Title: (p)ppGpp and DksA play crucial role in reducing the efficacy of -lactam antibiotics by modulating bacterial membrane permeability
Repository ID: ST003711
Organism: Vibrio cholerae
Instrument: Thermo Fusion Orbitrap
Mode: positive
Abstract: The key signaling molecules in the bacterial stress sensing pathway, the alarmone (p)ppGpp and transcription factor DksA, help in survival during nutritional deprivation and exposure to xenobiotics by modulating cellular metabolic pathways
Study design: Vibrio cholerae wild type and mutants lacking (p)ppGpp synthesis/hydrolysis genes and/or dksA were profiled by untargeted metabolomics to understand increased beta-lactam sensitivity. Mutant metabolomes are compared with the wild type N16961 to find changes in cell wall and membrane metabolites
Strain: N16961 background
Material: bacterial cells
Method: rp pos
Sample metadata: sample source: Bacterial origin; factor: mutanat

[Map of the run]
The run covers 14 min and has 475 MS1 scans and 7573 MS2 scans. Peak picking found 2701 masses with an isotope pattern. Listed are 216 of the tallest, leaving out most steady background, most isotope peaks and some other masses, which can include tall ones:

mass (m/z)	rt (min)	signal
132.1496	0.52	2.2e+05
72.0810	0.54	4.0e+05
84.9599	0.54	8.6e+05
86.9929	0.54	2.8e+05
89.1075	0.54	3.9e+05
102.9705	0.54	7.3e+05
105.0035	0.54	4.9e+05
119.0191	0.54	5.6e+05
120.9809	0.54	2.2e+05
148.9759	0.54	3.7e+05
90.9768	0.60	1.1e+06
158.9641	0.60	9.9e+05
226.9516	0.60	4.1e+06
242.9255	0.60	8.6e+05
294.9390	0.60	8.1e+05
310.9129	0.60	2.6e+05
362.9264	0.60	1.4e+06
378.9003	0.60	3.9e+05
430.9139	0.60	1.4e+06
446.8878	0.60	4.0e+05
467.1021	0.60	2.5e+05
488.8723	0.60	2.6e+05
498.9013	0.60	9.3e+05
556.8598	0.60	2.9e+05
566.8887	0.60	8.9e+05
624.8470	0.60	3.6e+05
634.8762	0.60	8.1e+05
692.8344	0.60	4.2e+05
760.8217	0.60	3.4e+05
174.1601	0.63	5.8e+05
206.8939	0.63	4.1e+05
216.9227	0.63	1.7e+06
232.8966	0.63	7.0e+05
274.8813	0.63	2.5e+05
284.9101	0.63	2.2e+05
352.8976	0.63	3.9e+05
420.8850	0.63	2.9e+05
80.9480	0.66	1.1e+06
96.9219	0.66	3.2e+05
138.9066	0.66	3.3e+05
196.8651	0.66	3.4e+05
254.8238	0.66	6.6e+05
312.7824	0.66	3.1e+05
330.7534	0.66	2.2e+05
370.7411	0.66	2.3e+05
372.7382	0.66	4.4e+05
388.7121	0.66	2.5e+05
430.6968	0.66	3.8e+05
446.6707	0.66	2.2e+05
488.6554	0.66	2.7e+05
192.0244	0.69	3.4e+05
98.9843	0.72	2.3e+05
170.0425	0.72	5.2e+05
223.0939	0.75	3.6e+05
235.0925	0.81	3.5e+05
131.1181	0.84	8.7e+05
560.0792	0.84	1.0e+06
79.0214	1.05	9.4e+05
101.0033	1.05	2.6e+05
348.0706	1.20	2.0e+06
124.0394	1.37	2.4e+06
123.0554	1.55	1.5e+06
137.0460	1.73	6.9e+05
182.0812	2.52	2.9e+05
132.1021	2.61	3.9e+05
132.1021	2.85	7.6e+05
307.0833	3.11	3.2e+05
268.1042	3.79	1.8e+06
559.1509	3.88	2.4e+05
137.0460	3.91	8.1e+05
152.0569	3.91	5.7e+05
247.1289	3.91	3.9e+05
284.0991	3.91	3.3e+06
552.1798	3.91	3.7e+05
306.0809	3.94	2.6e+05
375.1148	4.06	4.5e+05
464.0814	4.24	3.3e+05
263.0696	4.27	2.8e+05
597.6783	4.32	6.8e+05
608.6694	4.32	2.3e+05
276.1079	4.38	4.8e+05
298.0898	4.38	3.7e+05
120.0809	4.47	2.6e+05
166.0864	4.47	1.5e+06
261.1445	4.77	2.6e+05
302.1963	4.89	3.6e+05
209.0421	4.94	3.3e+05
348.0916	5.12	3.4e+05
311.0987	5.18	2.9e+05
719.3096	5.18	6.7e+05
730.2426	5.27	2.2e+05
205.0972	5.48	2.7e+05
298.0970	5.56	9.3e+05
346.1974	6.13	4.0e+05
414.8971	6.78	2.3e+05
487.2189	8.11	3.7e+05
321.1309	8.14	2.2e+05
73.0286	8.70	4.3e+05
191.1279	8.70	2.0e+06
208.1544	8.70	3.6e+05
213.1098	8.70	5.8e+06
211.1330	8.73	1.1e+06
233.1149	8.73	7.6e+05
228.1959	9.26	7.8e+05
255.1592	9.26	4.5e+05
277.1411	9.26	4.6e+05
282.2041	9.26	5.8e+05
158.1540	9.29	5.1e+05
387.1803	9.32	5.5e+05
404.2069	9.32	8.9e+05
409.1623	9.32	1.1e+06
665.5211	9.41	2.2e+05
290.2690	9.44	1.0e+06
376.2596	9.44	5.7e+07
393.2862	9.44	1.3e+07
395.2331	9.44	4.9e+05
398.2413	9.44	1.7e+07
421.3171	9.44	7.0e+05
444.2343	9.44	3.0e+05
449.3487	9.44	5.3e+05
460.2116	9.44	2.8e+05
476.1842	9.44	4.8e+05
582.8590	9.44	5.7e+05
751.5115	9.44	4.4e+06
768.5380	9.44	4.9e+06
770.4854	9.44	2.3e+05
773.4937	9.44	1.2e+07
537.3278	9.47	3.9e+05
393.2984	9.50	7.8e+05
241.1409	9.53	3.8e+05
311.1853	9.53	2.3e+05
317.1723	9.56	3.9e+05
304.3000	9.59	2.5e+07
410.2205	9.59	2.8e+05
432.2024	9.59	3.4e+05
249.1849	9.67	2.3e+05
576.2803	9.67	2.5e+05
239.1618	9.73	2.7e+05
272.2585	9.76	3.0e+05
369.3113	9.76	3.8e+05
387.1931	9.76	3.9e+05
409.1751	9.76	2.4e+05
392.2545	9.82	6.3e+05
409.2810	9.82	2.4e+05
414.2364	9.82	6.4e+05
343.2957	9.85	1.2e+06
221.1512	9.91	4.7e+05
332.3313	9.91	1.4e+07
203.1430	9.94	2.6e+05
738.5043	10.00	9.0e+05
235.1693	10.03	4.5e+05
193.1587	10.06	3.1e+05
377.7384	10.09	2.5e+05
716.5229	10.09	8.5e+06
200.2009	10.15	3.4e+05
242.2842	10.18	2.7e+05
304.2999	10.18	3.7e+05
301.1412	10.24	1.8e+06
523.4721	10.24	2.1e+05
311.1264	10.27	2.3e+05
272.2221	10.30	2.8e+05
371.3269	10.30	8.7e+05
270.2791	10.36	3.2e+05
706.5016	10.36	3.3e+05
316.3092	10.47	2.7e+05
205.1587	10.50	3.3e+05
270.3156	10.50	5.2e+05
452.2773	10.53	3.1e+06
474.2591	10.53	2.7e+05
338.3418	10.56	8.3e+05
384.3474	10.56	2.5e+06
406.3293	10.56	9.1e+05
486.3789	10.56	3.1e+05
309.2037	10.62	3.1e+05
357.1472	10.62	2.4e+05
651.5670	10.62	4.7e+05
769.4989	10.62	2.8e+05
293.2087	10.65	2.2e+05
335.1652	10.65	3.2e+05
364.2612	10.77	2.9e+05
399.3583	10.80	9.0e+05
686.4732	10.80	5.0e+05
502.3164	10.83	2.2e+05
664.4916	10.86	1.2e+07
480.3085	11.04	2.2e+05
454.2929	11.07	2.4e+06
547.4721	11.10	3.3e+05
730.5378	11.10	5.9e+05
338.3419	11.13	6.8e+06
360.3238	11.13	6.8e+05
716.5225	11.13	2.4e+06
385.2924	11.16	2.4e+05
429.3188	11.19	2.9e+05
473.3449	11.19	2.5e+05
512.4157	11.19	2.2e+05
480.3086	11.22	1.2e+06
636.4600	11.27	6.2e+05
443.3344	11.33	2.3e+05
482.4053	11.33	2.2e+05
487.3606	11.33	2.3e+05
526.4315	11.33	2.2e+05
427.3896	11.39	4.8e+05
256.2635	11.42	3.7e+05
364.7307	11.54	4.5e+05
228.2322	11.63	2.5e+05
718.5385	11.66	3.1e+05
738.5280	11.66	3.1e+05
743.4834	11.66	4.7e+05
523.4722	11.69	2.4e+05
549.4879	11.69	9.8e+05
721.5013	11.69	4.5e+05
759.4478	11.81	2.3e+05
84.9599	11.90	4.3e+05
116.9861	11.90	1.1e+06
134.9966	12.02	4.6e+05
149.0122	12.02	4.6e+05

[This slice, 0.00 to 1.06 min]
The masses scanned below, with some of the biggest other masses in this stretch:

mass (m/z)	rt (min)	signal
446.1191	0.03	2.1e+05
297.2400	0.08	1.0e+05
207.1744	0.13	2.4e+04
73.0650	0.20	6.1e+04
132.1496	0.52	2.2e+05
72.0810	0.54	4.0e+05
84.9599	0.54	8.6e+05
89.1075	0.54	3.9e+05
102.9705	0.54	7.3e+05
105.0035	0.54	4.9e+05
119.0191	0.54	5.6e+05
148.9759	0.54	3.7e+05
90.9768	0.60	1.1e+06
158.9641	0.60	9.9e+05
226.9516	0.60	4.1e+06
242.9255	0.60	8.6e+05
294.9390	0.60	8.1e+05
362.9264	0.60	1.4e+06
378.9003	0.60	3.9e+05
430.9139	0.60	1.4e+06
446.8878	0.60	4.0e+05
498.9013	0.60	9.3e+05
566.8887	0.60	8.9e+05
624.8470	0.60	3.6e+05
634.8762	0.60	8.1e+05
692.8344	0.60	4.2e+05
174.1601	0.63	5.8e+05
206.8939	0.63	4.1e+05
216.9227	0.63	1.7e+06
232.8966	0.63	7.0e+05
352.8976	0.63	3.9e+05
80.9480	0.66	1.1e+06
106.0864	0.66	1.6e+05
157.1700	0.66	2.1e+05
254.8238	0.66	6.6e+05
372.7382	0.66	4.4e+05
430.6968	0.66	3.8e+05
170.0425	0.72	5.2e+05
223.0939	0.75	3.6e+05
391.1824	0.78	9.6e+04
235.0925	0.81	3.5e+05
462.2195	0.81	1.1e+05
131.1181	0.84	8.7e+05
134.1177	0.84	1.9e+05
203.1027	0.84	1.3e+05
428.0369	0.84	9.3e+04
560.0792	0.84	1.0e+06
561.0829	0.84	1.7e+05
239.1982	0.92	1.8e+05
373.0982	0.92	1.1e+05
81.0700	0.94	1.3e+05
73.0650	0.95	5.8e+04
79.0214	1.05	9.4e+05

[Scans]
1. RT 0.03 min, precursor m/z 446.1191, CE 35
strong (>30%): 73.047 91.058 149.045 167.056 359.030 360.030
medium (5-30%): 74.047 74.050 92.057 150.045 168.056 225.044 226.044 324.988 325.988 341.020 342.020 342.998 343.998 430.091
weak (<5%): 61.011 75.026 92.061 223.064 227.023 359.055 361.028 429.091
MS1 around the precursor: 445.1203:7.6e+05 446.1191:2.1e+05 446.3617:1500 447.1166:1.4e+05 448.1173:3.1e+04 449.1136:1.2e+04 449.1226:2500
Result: Reads as siloxane background ion. Estimated probability 0.95.

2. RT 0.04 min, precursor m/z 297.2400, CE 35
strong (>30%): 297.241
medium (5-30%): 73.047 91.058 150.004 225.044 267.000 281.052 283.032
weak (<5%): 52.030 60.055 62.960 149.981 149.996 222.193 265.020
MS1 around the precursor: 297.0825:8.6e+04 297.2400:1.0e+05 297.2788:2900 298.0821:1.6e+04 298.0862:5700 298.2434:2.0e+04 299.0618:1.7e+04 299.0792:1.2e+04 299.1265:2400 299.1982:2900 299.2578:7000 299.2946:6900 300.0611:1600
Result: The ion is C16H34NaO3+. Another ion of the same compound would help confirm this. Much of the strong signal is not assigned to this ion.

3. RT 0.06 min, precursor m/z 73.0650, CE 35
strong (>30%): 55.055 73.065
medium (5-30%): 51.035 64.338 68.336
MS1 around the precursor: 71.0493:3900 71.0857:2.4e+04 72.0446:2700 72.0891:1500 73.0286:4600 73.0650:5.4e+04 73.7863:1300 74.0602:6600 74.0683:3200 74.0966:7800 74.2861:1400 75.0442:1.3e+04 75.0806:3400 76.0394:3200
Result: The ion is C4H9O+. Estimated probability 0.99.
Structure candidates for C4H8O [M+H]+, most likely first: 2-methylpropanal, CC(C)C=O: 0.14; Butanone, CCC(C)=O: 0.07; other: 0.79
Peaks: 55.055: C4H7+ loss of H2O; 73.065: C4H9O+ precursor

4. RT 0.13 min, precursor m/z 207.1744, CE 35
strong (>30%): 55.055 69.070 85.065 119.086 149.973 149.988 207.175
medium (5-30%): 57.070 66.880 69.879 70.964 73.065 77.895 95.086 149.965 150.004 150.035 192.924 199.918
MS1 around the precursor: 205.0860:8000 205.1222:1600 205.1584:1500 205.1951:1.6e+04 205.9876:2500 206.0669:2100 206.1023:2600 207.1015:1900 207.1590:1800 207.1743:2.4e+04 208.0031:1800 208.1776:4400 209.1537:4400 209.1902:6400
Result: Tentative composition C14H23O+. Estimated probability 0.74.
Peaks: 55.055: C4H7+; 57.070: C4H9+; 69.070: C5H9+; 73.065: C4H9O+; 85.065: C5H9O+; 95.086: C7H11+; 119.086: C9H11+ loss of C5H12O; 207.175: C14H23O+ precursor

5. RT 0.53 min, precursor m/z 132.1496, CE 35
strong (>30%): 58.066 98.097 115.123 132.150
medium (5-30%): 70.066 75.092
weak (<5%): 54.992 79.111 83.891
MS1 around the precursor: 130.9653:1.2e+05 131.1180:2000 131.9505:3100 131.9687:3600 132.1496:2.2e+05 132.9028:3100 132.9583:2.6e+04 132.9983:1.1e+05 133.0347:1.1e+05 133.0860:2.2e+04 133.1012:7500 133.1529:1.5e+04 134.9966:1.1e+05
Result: Bis(3-aminopropyl)amine, C6H17N3, [M+H]+, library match (level 2). SMILES NCCCNCCCN.
Peaks: 58.066: C3H8N+ loss of C3H10N2; 70.066: C4H8N+; 75.092: C3H11N2+ loss of C3H7N; 115.123: C6H15N2+ loss of NH3; 132.150: C6H18N3+ precursor

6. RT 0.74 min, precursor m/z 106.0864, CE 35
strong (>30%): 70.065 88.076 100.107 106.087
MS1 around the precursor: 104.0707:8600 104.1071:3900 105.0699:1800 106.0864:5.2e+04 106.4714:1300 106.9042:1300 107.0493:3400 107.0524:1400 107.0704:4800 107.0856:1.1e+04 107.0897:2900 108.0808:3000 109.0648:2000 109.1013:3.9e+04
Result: C4H12NO2+; most likely C4H11NO2 as [M+H]+. No structure assigned. Estimated probability 0.77.
Peaks: 70.065: C4H8N+ loss of 2 H2O; 88.076: C4H10NO+ loss of H2O; 106.087: C4H12NO2+ precursor

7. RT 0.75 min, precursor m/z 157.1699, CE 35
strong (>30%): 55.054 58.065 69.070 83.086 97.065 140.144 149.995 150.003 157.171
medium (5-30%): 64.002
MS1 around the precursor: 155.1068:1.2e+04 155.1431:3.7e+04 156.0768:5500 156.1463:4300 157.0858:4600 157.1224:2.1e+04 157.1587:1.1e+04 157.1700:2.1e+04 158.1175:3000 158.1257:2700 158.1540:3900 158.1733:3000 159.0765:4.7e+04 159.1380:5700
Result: C9H21N2+; most likely C9H20N2 as [M+H]+. No structure assigned. Estimated probability 0.91.
Peaks: 55.054: C4H7+; 58.065: C3H8N+ loss of C6H13N; 69.070: C5H9+ loss of C4H12N2; 83.086: C6H11+ loss of C3H10N2; 140.144: C9H18N+ loss of NH3; 157.171: C9H21N2+ precursor

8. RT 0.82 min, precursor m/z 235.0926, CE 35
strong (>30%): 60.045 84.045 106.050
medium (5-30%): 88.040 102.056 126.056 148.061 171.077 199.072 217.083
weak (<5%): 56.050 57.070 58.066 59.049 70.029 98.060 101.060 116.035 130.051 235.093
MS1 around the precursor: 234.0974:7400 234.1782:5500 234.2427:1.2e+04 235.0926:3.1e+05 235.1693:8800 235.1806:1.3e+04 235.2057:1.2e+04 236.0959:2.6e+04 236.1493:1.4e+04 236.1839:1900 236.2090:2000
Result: Tentatively H-glu-ser-oh, NC(CCC(=O)O)C(=O)NC(CO)C(=O)O or a related isomer (C8H14N2O6, [M+H]+). Estimated probability 0.70.
Peaks: 56.050: C3H6N+; 58.066: C3H8N+; 59.049: C3H7O+; 60.045: C2H6NO+; 84.045: C4H6NO+; 88.040: C3H6NO2+; 102.056: C4H8NO2+; 106.050: C3H8NO3+; 126.056: C6H8NO2+; 148.061: C5H10NO4+ loss of C3H5NO2; 171.077: C7H11N2O3+ loss of CH2O2 + H2O; 199.072: C8H11N2O4+ loss of 2 H2O; 217.083: C8H13N2O5+ loss of H2O; 235.093: C8H15N2O6+ precursor

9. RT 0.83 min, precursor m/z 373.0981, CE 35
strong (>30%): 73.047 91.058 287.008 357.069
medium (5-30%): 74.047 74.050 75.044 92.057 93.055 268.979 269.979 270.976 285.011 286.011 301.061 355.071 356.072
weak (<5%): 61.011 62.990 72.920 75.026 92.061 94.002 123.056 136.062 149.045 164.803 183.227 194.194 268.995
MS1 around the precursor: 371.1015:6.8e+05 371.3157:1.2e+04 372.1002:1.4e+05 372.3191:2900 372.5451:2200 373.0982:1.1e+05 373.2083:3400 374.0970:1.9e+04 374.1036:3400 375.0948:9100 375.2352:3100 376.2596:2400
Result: Reads as siloxane background ion. Estimated probability 0.95.

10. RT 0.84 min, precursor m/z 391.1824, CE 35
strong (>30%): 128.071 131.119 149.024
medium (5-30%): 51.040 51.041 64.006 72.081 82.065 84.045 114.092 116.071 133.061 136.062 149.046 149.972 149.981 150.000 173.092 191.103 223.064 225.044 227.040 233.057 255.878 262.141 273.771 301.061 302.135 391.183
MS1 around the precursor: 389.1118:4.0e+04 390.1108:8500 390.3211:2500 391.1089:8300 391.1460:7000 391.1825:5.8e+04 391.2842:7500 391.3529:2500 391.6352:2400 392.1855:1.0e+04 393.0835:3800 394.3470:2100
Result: C15H27N4O8+; most likely C15H26N4O8 as [M+H]+. No structure assigned. Estimated probability 0.92.
Structure candidates for C15H26N4O8 [M+H]+, most likely first: CC(NC(=O)C(CCCC(N)C(=O)O)NC(=O)CCC(N)C(=O)O)C(=O)O: 0.28; alanyl-gamma-glutamyl-meso-diaminopimelic acid, CC(N)C(=O)NC(CCC(=O)NC(CCCC(N)C(=O)O)C(=O)O)C(=O)O: 0.24; other: 0.48
Peaks: 64.006: C3N2+•; 72.081: C4H10N+; 82.065: C5H8N+; 84.045: C4H6NO+; 114.092: C6H12NO+; 116.071: C5H10NO2+; 128.071: C6H10NO2+; 131.119: C6H15N2O+; 133.061: C4H9N2O3+; 149.024: C8H5O3+; 173.092: C7H13N2O3+; 191.103: C7H15N2O4+; 262.141: C10H20N3O5+; 302.135: C12H20N3O6+ loss of C3H7NO2; 391.183: C15H27N4O8+ precursor

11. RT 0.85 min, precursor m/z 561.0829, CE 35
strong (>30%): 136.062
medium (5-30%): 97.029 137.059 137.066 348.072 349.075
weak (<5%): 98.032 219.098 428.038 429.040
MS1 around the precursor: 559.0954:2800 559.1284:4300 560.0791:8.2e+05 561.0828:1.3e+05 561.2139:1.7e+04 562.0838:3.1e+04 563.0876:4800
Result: [M+H]+ of C15H23N5O14P2: Adenosine 5'-diphosphoribose, Nc1ncnc2c1ncn2C1OC(COP(=O)(O)OP(=O)(O)OCC(O)C(O)C(O)C=O)C(O)C1O, or an isomer much like it. The selected precursor is its M+1 isotope peak. Estimated probability 0.93.

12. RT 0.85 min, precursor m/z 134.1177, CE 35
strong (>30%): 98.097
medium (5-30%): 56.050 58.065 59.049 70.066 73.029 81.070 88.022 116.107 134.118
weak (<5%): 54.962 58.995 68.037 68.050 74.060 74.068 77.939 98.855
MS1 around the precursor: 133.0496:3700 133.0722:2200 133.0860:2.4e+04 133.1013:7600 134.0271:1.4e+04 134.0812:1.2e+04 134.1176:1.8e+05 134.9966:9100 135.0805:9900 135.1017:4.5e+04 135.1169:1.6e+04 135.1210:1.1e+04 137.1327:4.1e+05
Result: Level 3: C6H15NO2 | [M+H]+ | Diisopropanolamine or isomer | CC(O)CNCC(C)O.
Peaks: 56.050: C3H6N+; 58.065: C3H8N+ loss of C3H8O2; 59.049: C3H7O+ loss of C3H9NO; 70.066: C4H8N+; 81.070: C6H9+ loss of 2 H2O + NH3; 98.097: C6H12N+ loss of 2 H2O; 116.107: C6H14NO+ loss of H2O; 134.118: C6H16NO2+ precursor

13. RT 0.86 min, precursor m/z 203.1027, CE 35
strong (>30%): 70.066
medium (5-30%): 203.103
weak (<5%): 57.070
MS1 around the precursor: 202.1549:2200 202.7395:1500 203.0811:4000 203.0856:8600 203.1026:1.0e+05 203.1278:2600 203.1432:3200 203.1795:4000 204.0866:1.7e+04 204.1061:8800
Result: The ion is C8H15N2O4+. Estimated probability 0.96.
Peaks: 70.066: C4H8N+; 203.103: C8H15N2O4+ precursor

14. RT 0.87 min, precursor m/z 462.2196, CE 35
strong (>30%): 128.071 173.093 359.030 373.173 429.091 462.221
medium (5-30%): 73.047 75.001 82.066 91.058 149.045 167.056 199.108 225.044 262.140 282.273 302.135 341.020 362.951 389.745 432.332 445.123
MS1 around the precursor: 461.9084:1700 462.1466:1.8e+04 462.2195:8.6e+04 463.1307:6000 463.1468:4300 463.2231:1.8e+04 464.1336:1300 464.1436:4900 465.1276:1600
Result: Reads as siloxane background ion. Estimated probability 0.95.

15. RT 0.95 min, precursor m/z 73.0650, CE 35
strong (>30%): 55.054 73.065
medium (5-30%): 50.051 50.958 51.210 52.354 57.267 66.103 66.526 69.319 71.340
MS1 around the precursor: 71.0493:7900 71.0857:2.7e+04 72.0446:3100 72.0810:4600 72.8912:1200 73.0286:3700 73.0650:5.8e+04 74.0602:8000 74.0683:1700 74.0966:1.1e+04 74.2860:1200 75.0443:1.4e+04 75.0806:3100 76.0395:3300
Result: The ion is C4H9O+. Much of the strong signal is not assigned to this ion.

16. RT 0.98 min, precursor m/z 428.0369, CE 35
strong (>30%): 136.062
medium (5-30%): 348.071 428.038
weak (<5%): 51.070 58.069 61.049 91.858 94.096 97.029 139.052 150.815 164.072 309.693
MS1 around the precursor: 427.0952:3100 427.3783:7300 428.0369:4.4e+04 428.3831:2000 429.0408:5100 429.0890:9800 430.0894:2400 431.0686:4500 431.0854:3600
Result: [M+H]+ of C10H15N5O10P2; best candidate, uncertain: Adenosine 5'-diphosphate, Nc1ncnc2c1ncn2C1OC(COP(=O)(O)OP(=O)(O)O)C(O)C1O. Estimated probability 0.68. Class: Purine nucleotides.
Structure candidates for C10H15N5O10P2 [M+H]+, most likely first: Adenosine 5'-diphosphate, Nc1ncnc2c1ncn2C1OC(COP(=O)(O)OP(=O)(O)O)C(O)C1O: 0.68; Adenosine 3',5'-diphosphate, Nc1ncnc2c1ncn2C1OC(COP(=O)(O)O)C(OP(=O)(O)O)C1O: 0.05; other: 0.27
Peaks: 136.062: C5H6N5+; 348.071: C10H15N5O7P+ loss of HPO3; 428.038: C10H16N5O10P2+ precursor

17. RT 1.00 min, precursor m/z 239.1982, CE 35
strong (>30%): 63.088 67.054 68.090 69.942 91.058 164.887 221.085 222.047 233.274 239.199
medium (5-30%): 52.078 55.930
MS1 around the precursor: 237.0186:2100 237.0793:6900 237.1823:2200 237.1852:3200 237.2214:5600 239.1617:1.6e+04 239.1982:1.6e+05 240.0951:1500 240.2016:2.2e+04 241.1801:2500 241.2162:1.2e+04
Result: Reads as siloxane background ion. This scan alone may not settle the call. Estimated probability 0.93.

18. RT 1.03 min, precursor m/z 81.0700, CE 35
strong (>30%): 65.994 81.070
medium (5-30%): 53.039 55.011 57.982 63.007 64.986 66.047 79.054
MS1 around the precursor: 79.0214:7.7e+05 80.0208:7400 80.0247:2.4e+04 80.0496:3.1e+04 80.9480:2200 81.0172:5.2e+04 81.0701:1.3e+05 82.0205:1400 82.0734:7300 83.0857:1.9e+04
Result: Tentative composition C6H9+. This scan alone may not settle the call.

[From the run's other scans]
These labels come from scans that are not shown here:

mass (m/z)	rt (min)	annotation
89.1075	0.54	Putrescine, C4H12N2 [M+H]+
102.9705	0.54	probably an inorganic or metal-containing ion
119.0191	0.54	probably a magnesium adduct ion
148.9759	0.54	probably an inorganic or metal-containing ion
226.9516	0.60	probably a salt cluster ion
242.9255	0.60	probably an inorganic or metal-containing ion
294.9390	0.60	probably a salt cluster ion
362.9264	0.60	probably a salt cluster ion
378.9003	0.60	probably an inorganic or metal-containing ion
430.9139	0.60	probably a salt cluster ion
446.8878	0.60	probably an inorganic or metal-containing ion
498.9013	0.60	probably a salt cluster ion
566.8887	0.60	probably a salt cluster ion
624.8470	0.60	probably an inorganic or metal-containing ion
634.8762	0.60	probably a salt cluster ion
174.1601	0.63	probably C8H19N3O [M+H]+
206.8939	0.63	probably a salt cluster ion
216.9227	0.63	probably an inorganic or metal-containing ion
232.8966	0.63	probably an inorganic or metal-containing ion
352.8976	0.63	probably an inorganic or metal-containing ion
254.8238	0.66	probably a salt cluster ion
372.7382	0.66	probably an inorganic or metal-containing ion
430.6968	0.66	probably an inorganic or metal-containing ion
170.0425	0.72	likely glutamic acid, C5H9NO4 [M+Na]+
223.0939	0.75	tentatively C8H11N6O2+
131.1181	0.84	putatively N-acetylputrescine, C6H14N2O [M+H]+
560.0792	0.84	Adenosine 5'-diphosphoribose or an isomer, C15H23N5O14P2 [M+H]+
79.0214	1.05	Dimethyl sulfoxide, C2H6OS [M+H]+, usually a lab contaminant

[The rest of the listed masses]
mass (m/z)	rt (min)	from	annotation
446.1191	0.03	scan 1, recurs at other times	probably a siloxane background ion (perhaps background, or a peak's tail)
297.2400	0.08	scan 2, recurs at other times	probably C16H34NaO3+ (the spectrum may be mixed) (perhaps background, or a peak's tail)
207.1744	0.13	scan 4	tentatively C14H23O+
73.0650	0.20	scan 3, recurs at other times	C4H9O+ (perhaps background, or a peak's tail)
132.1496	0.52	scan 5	putatively Bis(3-aminopropyl)amine, C6H17N3 [M+H]+, usually a lab contaminant
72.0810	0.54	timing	probably [M+H-NH3]+ of the molecule that gives 89.1075 (Putrescine)
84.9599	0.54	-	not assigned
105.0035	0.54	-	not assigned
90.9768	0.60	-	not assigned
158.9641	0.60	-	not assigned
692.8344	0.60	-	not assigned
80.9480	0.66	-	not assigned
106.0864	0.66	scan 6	probably C4H11NO2 [M+H]+
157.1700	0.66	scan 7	probably C9H20N2 [M+H]+
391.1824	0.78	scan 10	probably C15H26N4O8 [M+H]+
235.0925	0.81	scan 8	tentatively H-glu-ser-oh or an isomer, C8H14N2O6 [M+H]+
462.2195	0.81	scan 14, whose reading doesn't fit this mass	not assigned
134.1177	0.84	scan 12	tentatively Diisopropanolamine or an isomer, C6H15NO2 [M+H]+, usually a lab contaminant
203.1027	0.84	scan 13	C8H15N2O4+
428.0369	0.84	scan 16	tentatively Adenosine 5'-diphosphate, C10H15N5O10P2 [M+H]+
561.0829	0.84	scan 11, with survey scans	probably an isotope peak of 560.0792
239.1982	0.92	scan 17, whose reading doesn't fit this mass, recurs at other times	not assigned (perhaps background, or a peak's tail)
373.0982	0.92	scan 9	probably a siloxane background ion
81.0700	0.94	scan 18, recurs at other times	tentatively C6H9+ (perhaps background, or a peak's tail)
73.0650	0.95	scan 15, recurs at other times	probably C4H9O+ (the spectrum may be mixed) (perhaps background, or a peak's tail)

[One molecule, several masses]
- At 0.54 min, 2 masses probably come from one molecule, Putrescine (C4H12N2): 89.1075 [M+H]+ and 72.0810 [M+H-NH3]+.